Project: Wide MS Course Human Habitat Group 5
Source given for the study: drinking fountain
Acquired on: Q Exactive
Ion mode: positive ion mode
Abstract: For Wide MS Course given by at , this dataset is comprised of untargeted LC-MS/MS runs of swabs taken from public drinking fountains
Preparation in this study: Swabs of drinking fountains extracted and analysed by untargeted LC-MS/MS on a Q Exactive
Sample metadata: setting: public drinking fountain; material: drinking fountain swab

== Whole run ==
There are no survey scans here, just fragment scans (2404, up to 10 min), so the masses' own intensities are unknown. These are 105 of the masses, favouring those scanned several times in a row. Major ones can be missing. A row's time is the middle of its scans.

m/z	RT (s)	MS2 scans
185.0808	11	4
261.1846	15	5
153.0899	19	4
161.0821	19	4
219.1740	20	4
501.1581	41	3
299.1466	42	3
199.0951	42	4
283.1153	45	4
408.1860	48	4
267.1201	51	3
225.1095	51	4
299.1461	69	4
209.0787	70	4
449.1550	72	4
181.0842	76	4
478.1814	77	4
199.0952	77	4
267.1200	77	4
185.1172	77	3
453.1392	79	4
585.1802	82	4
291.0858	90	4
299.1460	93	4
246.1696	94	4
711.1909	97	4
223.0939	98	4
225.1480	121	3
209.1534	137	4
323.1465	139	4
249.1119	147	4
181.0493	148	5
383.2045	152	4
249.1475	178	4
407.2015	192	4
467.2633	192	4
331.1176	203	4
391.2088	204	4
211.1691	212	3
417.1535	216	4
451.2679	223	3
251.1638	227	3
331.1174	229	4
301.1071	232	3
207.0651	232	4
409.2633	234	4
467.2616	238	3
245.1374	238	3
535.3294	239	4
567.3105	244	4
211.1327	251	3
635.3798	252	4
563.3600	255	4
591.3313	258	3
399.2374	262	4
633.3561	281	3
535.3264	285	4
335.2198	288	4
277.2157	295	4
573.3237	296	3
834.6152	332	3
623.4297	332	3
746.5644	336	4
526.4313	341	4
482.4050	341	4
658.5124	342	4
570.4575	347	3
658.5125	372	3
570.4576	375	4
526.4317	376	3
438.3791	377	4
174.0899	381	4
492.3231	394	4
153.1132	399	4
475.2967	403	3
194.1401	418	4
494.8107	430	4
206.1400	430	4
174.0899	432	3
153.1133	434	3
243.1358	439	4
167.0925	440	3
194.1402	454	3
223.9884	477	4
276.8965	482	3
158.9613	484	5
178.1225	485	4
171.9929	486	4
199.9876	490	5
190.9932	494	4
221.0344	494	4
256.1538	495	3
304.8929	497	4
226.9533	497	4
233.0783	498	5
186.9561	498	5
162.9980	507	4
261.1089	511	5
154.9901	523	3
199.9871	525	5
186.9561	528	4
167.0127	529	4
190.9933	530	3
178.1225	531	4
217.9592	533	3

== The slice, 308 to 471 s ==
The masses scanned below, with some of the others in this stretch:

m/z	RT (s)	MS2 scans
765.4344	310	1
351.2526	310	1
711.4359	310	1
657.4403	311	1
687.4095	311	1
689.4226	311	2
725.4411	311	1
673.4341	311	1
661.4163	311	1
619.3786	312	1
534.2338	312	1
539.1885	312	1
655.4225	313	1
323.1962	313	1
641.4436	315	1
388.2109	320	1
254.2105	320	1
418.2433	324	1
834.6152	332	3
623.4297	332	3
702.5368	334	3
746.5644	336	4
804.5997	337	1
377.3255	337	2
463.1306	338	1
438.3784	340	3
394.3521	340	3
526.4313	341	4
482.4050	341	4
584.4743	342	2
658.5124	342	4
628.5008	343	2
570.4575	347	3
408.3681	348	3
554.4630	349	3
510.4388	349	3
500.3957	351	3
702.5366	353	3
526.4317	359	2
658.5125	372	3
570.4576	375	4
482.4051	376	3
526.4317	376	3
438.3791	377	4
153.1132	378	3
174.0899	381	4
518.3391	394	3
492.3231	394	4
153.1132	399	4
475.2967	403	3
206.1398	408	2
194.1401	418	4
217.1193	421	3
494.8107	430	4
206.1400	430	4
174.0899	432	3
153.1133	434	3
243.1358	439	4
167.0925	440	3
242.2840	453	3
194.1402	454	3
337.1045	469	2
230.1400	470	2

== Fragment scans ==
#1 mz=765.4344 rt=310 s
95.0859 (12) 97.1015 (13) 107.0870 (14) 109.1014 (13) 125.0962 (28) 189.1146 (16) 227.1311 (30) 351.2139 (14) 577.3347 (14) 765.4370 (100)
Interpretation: By mass alone: 109.1014 C8H13+, 97.1015 C7H13+, 95.0859 C7H11+.

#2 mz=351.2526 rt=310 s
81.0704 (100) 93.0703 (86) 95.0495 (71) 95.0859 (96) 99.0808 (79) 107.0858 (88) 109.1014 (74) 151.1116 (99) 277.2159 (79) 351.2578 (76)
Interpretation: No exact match. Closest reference: FA 18:3;O ([M+H]+ 295.2268), shifted by +56.0262 (+C3H4O). (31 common, 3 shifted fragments) So [M+H]+ of C21H34O4. The link is tentative.
Peak assignments:
  277.2159: C18H29O2+ loss of C3H6O2
  151.1116: C10H15O+
  109.1014: C8H13+
  107.0858: C8H11+
  99.0808: C6H11O+
  95.0859: C7H11+
  95.0495: C6H7O+
  93.0703: C7H9+
  81.0704: C6H9+

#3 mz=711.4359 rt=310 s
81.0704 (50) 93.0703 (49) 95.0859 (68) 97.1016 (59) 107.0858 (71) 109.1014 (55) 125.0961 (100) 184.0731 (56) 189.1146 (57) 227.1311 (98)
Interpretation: By mass alone: 109.1014 C8H13+, 107.0858 C8H11+, 97.1016 C7H13+, 95.0859 C7H11+, 93.0703 C7H9+, 81.0704 C6H9+. Candidate ion formulas, none certain: C44H59N2O6+, score 0.10.

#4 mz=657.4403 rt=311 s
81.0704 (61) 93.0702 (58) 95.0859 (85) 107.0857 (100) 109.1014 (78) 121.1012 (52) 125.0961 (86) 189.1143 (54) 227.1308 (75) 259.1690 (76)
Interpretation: By mass alone: 109.1014 C8H13+, 107.0857 C8H11+, 95.0859 C7H11+, 93.0702 C7H9+, 81.0704 C6H9+.

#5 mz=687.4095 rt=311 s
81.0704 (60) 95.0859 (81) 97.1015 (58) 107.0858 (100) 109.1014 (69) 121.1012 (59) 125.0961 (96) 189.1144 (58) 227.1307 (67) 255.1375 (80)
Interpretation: By mass alone: 109.1014 C8H13+, 107.0858 C8H11+, 97.1015 C7H13+, 95.0859 C7H11+, 81.0704 C6H9+.

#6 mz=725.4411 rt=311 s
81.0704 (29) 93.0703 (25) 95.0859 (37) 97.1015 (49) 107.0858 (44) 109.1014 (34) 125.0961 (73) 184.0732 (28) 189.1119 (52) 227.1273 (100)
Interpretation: By mass alone: 109.1014 C8H13+, 107.0858 C8H11+, 97.1015 C7H13+, 95.0859 C7H11+, 93.0703 C7H9+, 81.0704 C6H9+. Candidate ion formulas, none certain: C46H61O7+, score 0.43.

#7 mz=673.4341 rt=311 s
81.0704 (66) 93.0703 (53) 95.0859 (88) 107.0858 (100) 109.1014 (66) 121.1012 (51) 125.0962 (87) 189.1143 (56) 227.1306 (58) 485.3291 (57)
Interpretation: By mass alone: 109.1014 C8H13+, 107.0858 C8H11+, 95.0859 C7H11+, 93.0703 C7H9+, 81.0704 C6H9+.

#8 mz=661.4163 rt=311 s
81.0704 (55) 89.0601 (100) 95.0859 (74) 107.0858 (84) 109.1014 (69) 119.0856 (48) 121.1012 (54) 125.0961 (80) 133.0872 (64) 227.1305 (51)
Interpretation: By mass alone: 119.0856 C9H11+, 109.1014 C8H13+, 107.0858 C8H11+, 95.0859 C7H11+, 89.0601 C4H9O2+, 81.0704 C6H9+. Often a marker: 89.0601 (polyethylene glycol unit); isomers are possible.

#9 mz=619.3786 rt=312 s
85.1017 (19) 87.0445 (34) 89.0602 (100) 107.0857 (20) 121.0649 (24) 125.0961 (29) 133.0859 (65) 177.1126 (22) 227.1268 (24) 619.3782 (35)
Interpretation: By mass alone: 121.0649 C8H9O+, 107.0857 C8H11+, 89.0602 C4H9O2+, 87.0445 C4H7O2+, 85.1017 C6H13+. Often a marker: 89.0602 (polyethylene glycol unit); isomers are possible.

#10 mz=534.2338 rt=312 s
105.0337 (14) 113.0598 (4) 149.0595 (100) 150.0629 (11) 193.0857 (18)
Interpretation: Ion formula probably C27H36NO10+. (p = 0.52).
Peak assignments:
  193.0857: C11H13O3+
  149.0595: C9H9O2+
  113.0598: C6H9O2+
  105.0337: C7H5O+
Ranked candidates for C27H32O10 [M+NH4]+:
  O=C(CCCC(=O)OCCOCCOC(=O)c1ccccc1)OCCOCCOC(=O)c1ccccc1 (in silico) (14%)
  not listed (86%)

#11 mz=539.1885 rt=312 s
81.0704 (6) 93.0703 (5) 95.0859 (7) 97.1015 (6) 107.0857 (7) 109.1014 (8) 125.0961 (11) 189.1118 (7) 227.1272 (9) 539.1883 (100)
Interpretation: Likely formula C27H32O10 ([M+Na]+, ion C27H32NaO10+). Another ion of the same compound would help confirm this. (p = 0.76).
Peak assignments:
  539.1883: C27H32NaO10+ precursor
  227.1272: C12H19O4+
  189.1118: C9H17O4+
  109.1014: C8H13+
  107.0857: C8H11+
  97.1015: C7H13+
  95.0859: C7H11+
  93.0703: C7H9+
  81.0704: C6H9+

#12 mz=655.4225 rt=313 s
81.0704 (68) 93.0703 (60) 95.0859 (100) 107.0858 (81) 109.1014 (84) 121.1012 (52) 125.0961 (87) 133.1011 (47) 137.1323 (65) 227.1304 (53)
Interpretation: By mass alone: 137.1323 C10H17+, 109.1014 C8H13+, 107.0858 C8H11+, 95.0859 C7H11+, 93.0703 C7H9+, 81.0704 C6H9+. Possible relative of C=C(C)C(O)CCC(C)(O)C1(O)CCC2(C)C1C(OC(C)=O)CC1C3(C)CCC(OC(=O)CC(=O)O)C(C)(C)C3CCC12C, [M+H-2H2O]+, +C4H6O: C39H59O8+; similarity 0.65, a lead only.

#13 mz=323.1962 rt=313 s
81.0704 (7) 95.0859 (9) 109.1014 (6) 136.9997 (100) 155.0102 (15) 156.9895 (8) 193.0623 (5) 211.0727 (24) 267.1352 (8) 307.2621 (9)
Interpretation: Ion formula probably C15H32O5P+. This scan alone may not settle the call. (p = 0.61).
Peak assignments:
  267.1352: C11H24O5P+ loss of C4H8
  211.0727: C7H16O5P+
  193.0623: C7H14O4P+
  155.0102: C3H8O5P+
  136.9997: C3H6O4P+
  109.1014: C8H13+
  95.0859: C7H11+
  81.0704: C6H9+
Ranked candidates for C15H31O5P [M+H]+:
  butyl 3-dibutoxyphosphorylpropanoate, CCCCOC(=O)CCP(=O)(OCCCC)OCCCC (38%)
  not listed (62%)

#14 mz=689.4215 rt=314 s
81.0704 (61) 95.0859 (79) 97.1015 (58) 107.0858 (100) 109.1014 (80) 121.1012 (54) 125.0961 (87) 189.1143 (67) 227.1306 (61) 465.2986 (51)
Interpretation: By mass alone: 109.1014 C8H13+, 107.0858 C8H11+, 97.1015 C7H13+, 95.0859 C7H11+, 81.0704 C6H9+.

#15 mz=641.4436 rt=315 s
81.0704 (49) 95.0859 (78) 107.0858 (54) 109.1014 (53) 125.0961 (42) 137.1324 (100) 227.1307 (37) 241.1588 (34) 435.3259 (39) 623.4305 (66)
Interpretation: By mass alone: 137.1324 C10H17+, 109.1014 C8H13+, 107.0858 C8H11+, 95.0859 C7H11+, 81.0704 C6H9+.

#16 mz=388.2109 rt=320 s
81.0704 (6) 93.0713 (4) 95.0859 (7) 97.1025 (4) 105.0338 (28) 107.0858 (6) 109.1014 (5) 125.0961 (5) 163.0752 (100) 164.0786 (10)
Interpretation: Composition C22H30NO5+; not identified further. (p = 0.98).
Peak assignments:
  163.0752: C10H11O2+
  109.1014: C8H13+
  107.0858: C8H11+
  105.0338: C7H5O+
  95.0859: C7H11+
  81.0704: C6H9+

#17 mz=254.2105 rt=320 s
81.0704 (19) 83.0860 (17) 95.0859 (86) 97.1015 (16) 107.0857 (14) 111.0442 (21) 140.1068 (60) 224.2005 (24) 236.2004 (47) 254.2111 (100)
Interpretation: Composition C15H28NO2+; not identified further. (p = 0.93).
Peak assignments:
  254.2111: C15H28NO2+ precursor
  236.2004: C15H26NO+ loss of H2O
  224.2005: C14H26NO+ loss of CH2O
  140.1068: C8H14NO+
  111.0442: C6H7O2+
  107.0857: C8H11+
  97.1015: C7H13+
  95.0859: C7H11+
  83.0860: C6H11+
  81.0704: C6H9+

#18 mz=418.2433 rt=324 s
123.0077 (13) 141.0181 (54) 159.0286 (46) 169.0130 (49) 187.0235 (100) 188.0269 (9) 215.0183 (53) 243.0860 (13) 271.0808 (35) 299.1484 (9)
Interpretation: Likely formula C20H32O8 ([M+NH4]+, ion C20H36NO8+). (p = 0.97). Class: Carboxylic acids and derivatives.
Peak assignments:
  299.1484: C15H23O6+
  243.0860: C11H15O6+
  215.0183: C8H7O7+
  187.0235: C7H7O6+
  169.0130: C7H5O5+
  159.0286: C6H7O5+
  141.0181: C6H5O4+

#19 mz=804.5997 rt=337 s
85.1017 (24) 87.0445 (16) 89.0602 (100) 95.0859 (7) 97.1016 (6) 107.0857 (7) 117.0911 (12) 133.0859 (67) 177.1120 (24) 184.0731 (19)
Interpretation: Likely formula C40H82O14 ([M+NH4]+, ion C40H86NO14+). (p = 0.89). Class: Organooxygen compounds.
Peak assignments:
  177.1120: C8H17O4+
  117.0911: C6H13O2+
  107.0857: C8H11+
  97.1016: C7H13+
  95.0859: C7H11+
  89.0602: C4H9O2+
  87.0445: C4H7O2+
  85.1017: C6H13+
Ranked candidates for C40H82O14 [M+NH4]+:
  CCCCCCCCCCCCCCOCCOCCOCCOCCOCCOCCOCCOCCOCCOCCOCCOCCOCCO (49%)
  not listed (51%)

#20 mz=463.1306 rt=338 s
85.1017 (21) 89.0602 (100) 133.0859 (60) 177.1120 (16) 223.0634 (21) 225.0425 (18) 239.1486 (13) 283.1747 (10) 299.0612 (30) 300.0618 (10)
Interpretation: Reads as siloxane background ion. (p = 0.80)

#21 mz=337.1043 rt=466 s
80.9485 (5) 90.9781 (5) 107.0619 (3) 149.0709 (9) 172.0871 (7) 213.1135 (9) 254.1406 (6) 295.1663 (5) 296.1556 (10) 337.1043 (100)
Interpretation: Ion formula probably C18H18NaO5+. This scan alone may not settle the call.

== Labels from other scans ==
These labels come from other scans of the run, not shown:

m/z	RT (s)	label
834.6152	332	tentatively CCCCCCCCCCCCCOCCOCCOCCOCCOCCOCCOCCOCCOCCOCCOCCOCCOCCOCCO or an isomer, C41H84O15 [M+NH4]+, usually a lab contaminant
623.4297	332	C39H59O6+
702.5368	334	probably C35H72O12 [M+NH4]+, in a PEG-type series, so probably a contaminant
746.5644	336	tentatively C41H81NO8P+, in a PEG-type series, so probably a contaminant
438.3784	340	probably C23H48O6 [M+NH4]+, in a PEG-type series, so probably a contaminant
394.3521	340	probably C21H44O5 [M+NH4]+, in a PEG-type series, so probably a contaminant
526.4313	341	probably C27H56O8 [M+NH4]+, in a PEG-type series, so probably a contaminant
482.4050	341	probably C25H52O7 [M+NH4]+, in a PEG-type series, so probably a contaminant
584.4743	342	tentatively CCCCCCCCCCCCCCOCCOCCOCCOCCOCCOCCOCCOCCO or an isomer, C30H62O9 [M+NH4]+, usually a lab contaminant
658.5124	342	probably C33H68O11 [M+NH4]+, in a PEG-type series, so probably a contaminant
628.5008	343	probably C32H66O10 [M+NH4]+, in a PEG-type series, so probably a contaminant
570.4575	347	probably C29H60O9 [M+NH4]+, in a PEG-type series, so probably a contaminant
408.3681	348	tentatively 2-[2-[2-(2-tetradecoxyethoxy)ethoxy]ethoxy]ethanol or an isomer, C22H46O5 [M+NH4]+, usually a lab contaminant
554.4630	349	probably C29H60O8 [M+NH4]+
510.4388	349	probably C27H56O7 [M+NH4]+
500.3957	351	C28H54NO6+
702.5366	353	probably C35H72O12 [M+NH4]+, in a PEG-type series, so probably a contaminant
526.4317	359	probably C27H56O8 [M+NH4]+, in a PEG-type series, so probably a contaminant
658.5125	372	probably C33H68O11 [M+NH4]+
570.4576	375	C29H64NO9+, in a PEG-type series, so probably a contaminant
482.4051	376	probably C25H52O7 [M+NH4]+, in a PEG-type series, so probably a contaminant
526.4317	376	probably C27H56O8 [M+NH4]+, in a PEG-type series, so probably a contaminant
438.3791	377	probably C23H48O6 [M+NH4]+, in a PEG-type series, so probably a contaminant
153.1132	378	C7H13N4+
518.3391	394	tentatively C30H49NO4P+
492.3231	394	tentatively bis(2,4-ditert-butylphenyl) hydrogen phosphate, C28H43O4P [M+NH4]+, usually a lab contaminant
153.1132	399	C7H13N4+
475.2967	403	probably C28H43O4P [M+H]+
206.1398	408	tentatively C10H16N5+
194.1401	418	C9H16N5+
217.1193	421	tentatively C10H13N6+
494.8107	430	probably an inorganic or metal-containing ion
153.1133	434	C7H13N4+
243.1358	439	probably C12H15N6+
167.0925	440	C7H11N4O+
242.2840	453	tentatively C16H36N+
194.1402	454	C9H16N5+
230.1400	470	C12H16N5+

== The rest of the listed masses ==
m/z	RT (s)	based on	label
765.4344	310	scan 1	unassigned
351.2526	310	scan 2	probably C21H34O4 [M+H]+
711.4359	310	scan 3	unassigned
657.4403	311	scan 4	unassigned
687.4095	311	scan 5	unassigned
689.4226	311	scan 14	unassigned
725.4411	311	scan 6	unassigned
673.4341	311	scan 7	unassigned
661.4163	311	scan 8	unassigned
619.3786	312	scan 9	unassigned
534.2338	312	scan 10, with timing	probably [M+NH4]+ of the molecule that gives 539.1885 (C27H32O10)
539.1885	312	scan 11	probably C27H32O10 [M+Na]+
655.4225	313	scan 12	unassigned
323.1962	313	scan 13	tentatively C15H32O5P+
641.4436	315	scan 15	unassigned
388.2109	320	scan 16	C22H30NO5+
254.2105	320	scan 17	C15H28NO2+
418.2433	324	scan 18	probably C20H32O8 [M+NH4]+
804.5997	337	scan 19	probably C40H82O14 [M+NH4]+
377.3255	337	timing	probably [M+H]+ of the molecule that gives 394.3521 (C21H44O5), in a PEG-type series, so probably a contaminant
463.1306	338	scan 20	probably a siloxane background ion
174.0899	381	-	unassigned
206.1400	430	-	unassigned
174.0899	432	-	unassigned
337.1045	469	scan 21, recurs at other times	tentatively C18H18NaO5+ (perhaps background, or a peak's tail)

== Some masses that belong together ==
- At 312 s, 2 masses probably come from one molecule, C27H32O10: 539.1885 [M+Na]+ and 534.2338 [M+NH4]+.
- At 340 s, 2 masses probably come from one molecule, C21H44O5, in a PEG-type series, so probably a contaminant: 394.3521 [M+NH4]+ and 377.3255 [M+H]+.